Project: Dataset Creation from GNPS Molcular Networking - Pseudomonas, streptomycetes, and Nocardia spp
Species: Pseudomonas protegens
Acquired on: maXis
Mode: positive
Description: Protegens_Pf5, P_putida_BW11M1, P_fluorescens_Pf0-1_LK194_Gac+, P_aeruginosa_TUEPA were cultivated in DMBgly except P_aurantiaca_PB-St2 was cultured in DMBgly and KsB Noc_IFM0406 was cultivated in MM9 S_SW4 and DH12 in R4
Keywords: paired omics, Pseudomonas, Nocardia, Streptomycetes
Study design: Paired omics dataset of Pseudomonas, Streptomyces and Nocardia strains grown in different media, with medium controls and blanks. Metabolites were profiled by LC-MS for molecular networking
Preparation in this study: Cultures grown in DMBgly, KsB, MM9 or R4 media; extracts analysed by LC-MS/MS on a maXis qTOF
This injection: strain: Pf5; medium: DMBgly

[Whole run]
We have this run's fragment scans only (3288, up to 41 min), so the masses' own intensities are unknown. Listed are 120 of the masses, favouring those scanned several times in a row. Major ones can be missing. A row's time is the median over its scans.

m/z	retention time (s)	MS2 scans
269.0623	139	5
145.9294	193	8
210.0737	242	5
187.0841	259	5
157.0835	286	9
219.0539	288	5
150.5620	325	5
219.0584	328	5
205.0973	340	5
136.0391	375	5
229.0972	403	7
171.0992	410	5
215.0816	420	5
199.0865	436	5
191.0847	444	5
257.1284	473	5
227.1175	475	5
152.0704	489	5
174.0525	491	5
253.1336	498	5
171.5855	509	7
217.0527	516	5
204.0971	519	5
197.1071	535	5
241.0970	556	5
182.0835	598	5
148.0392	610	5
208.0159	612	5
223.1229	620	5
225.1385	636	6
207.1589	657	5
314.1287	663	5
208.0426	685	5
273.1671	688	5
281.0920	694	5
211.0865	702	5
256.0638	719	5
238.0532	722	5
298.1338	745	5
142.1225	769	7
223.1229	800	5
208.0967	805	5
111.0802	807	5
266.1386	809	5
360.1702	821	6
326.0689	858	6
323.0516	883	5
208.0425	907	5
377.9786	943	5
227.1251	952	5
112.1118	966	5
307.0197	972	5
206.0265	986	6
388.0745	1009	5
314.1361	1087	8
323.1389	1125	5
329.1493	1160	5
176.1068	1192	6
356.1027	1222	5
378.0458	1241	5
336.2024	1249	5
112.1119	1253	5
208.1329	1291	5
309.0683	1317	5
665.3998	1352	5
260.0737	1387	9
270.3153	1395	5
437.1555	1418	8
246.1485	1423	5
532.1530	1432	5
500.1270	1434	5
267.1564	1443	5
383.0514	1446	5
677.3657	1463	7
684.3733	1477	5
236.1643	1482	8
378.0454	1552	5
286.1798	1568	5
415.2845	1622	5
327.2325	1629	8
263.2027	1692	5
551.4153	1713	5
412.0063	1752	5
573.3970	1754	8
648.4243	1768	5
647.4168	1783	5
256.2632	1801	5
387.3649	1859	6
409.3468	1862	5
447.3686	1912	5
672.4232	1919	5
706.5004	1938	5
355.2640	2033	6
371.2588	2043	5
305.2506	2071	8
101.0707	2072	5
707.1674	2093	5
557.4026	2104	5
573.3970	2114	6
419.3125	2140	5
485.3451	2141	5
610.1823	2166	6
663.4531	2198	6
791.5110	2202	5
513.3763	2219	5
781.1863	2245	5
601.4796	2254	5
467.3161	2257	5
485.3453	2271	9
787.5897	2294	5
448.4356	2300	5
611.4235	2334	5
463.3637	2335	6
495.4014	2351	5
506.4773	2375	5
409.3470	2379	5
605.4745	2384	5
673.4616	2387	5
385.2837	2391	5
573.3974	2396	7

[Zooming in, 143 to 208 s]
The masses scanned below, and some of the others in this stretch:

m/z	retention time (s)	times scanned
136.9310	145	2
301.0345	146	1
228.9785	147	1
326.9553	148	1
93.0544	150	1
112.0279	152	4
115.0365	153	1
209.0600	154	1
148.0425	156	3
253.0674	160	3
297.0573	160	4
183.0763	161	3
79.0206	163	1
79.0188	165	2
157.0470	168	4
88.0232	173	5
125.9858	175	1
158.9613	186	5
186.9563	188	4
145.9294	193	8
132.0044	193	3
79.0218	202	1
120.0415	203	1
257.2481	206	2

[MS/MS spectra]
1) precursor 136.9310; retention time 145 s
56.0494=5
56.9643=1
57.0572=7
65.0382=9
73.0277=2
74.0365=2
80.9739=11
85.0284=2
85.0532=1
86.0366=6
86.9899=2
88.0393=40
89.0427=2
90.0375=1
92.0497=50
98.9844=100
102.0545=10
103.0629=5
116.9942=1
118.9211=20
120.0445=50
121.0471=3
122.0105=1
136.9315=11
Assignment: Precursor loses H2O to 118.9211. Formula: undetermined. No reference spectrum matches.

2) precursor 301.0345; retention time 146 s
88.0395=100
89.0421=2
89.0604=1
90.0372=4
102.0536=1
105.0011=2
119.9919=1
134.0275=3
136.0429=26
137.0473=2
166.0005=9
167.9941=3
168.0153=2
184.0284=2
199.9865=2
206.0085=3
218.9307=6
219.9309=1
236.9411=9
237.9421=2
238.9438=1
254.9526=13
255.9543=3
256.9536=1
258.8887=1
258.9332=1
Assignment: Tentatively CC(N)(CSSSCC(C)(N)C(=O)O)C(=O)O (C8H16N2O4S3, [M+H]+).
Ranked candidates for C8H16N2O4S3 [M+H]+:
CC(N)(CSSSCC(C)(N)C(=O)O)C(=O)O 0.51
other 0.49
Annotated peaks:
88.0395 C3H6NO2+
90.0372 C3H8NS+
136.0429 C4H10NO2S+ loss of C4H7NO2S2

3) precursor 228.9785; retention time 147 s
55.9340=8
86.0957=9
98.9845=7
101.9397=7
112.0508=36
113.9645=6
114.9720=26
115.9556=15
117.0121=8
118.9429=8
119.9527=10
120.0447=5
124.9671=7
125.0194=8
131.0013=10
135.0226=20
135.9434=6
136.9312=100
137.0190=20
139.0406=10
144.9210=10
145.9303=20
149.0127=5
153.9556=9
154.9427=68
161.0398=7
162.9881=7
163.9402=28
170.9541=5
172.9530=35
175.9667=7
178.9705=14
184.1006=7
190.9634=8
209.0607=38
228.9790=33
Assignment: Likely inorganic or metal-containing ion.

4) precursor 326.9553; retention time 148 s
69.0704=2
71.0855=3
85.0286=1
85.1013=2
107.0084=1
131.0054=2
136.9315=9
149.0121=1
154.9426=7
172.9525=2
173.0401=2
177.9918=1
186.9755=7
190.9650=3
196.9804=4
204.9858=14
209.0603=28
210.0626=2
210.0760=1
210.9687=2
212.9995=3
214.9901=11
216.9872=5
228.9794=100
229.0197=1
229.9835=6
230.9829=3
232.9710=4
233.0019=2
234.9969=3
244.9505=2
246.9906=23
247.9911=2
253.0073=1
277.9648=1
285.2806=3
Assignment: Precursor loses HPO3 to 246.9906, H3PO4 to 228.9794. Formula: undetermined. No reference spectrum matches.

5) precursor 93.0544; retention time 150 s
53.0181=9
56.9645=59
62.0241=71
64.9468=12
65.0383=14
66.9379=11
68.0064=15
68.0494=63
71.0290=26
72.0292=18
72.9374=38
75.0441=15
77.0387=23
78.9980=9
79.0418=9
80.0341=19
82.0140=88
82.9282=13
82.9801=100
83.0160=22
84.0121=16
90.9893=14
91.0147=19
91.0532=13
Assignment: C3H9O3+; most likely C3H8O3 as [M+H]+. No structure assigned. Some main peaks are unassigned, so the spectrum may be mixed.

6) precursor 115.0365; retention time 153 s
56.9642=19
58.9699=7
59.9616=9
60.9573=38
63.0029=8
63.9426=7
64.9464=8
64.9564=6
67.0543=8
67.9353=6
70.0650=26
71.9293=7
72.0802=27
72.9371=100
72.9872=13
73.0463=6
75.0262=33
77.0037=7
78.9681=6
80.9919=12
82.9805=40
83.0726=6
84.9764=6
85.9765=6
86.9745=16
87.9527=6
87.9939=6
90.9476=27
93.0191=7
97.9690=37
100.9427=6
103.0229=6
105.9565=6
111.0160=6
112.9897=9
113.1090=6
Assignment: Elutes with scan 5, and together they fit one molecule, C3H8O3, as [M+H]+ there and [M+Na]+ here. Going by this scan only: Formula: undetermined. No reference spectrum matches.

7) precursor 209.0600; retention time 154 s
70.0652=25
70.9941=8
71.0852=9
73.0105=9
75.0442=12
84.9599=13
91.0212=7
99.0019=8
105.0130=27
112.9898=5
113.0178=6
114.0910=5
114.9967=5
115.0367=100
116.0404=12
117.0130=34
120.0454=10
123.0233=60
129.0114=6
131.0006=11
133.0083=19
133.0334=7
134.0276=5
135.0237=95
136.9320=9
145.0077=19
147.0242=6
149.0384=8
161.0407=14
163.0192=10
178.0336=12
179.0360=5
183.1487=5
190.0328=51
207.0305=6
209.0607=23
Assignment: Low-mass fragments fit 75.0442 C3H7O2+, 71.0852 C5H11+, 70.0652 C4H8N+. Often a marker: 70.0652 (proline immonium); isomers are possible. Formula: undetermined. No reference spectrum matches.

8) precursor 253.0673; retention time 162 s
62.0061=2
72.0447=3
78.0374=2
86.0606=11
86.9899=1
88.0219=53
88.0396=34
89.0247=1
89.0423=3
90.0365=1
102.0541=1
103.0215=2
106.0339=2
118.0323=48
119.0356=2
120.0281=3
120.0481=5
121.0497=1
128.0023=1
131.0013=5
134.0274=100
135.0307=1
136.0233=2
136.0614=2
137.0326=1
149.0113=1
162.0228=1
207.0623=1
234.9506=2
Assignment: C8H17N2O3S2+; most likely C8H16N2O3S2 as [M+H]+. No structure assigned. Likely class: Carboxylic acids and derivatives.
Ranked candidates for C8H16N2O3S2 [M+H]+:
CC(=O)NCCSSCCC(N)C(=O)O (in silico) 0.11
other 0.89
Annotated peaks:
86.0606 C4H8NO+ loss of C4H9NO2S2
88.0219 C3H6NS+ loss of C5H11NO3S
88.0396 C3H6NO2+ loss of C5H11NOS2
118.0323 C4H8NOS+ loss of C4H9NO2S
120.0481 C4H10NOS+ loss of C4H7NO2S
134.0274 C4H8NO2S+ loss of C4H9NOS

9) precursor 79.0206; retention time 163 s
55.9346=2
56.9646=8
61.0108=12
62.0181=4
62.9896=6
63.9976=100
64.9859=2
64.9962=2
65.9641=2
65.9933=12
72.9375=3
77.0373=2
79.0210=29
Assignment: Likely Dimethyl sulfoxide, C[S+](C)[O-] (C2H6OS, [M+H]+).
Ranked candidates for C2H6OS [M+H]+:
Dimethyl sulfoxide, C[S+](C)[O-] 0.76
other 0.24
Annotated peaks:
61.0108 C2H5S+ loss of H2O
62.9896 CH3OS+ loss of CH4
79.0210 precursor

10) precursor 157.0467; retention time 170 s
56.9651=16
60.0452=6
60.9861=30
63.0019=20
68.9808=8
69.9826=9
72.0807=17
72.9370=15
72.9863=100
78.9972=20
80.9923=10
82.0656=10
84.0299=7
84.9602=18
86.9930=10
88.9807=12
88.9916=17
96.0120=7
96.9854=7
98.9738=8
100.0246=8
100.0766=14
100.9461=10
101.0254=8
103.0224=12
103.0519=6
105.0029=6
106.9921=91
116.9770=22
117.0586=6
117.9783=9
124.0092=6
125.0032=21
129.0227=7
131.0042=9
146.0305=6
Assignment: Formula: undetermined. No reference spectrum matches.

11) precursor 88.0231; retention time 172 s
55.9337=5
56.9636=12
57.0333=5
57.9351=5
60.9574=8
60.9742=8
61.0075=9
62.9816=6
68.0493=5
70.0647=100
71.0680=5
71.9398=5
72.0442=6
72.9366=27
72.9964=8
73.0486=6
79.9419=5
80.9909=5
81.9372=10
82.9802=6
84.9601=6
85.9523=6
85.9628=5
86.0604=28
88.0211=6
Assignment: Formula: undetermined. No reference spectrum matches.

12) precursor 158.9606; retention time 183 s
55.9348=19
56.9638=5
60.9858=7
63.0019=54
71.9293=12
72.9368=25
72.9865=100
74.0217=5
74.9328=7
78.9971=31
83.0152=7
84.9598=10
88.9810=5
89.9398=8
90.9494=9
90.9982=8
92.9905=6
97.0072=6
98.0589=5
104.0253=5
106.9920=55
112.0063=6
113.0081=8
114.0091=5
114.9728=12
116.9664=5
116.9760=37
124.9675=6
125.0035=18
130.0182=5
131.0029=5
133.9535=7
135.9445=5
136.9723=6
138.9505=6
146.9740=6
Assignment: Likely inorganic or metal-containing ion.

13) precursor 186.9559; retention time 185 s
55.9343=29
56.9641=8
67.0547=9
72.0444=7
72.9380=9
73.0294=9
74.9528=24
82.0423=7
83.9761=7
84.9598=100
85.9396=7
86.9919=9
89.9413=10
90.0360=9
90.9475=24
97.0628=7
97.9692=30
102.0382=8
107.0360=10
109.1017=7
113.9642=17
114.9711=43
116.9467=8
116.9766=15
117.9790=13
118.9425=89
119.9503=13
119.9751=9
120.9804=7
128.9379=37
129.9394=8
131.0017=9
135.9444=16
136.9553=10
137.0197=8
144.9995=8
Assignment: Likely inorganic or metal-containing ion.

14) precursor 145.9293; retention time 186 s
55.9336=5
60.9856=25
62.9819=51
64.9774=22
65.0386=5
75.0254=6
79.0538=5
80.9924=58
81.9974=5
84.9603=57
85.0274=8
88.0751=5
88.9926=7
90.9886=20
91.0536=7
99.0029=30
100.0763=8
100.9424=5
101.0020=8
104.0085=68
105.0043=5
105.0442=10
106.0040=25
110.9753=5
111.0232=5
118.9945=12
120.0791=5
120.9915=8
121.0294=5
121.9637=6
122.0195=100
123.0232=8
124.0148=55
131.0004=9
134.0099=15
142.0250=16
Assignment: Formula: undetermined. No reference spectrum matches.

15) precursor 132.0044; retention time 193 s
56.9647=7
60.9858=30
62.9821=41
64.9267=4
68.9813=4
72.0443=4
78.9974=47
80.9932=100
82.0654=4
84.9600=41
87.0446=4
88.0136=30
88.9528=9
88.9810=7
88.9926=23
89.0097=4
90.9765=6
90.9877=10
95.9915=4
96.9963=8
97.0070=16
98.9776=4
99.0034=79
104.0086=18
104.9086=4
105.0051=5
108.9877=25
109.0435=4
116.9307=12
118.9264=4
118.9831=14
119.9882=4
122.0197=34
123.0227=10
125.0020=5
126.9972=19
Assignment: Likely metal adduct ion.

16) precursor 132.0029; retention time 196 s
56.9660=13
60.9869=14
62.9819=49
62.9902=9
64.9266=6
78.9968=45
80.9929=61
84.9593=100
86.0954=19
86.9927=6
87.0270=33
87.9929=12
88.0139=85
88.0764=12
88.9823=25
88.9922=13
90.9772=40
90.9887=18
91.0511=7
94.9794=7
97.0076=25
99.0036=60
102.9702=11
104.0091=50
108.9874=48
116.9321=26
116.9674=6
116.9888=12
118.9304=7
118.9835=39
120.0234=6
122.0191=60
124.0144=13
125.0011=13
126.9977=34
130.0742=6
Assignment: Likely metal adduct ion.

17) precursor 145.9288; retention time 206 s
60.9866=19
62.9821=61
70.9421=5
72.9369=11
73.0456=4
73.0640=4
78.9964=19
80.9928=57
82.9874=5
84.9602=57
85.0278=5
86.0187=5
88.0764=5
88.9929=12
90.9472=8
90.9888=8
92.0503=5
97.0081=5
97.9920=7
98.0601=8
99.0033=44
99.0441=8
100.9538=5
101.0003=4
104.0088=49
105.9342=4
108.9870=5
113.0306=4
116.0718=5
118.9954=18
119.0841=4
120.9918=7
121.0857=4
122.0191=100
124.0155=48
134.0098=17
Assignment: Formula: undetermined. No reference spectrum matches.

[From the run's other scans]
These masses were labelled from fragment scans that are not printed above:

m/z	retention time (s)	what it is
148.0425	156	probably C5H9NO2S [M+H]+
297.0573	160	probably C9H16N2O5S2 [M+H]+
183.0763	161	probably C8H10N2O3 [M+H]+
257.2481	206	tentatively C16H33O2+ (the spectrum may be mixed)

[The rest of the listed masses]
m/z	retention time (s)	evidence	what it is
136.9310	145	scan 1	no label
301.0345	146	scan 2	tentatively CC(N)(CSSSCC(C)(N)C(=O)O)C(=O)O, C8H16N2O4S3 [M+H]+
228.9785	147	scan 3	probably an inorganic or metal-containing ion
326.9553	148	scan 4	no label
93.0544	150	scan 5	probably C3H8O3 [M+H]+ (the spectrum may be mixed)
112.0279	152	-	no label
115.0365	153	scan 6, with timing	probably [M+Na]+ of the molecule that gives 93.0544 (C3H8O3)
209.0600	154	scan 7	no label
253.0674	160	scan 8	probably C8H16N2O3S2 [M+H]+
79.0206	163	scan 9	likely Dimethyl sulfoxide, C2H6OS [M+H]+, usually a lab contaminant
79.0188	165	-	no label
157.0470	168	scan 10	no label
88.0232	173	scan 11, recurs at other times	no label (perhaps background, or a peak's tail)
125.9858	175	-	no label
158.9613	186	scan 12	probably an inorganic or metal-containing ion
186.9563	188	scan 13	probably an inorganic or metal-containing ion
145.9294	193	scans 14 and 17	no label
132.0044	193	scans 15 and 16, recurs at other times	probably a metal adduct ion (perhaps background, or a peak's tail)
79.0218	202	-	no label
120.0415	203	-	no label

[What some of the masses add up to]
- At 150 s, 2 masses probably come from one molecule, C3H8O3: 93.0544 [M+H]+ and 115.0365 [M+Na]+.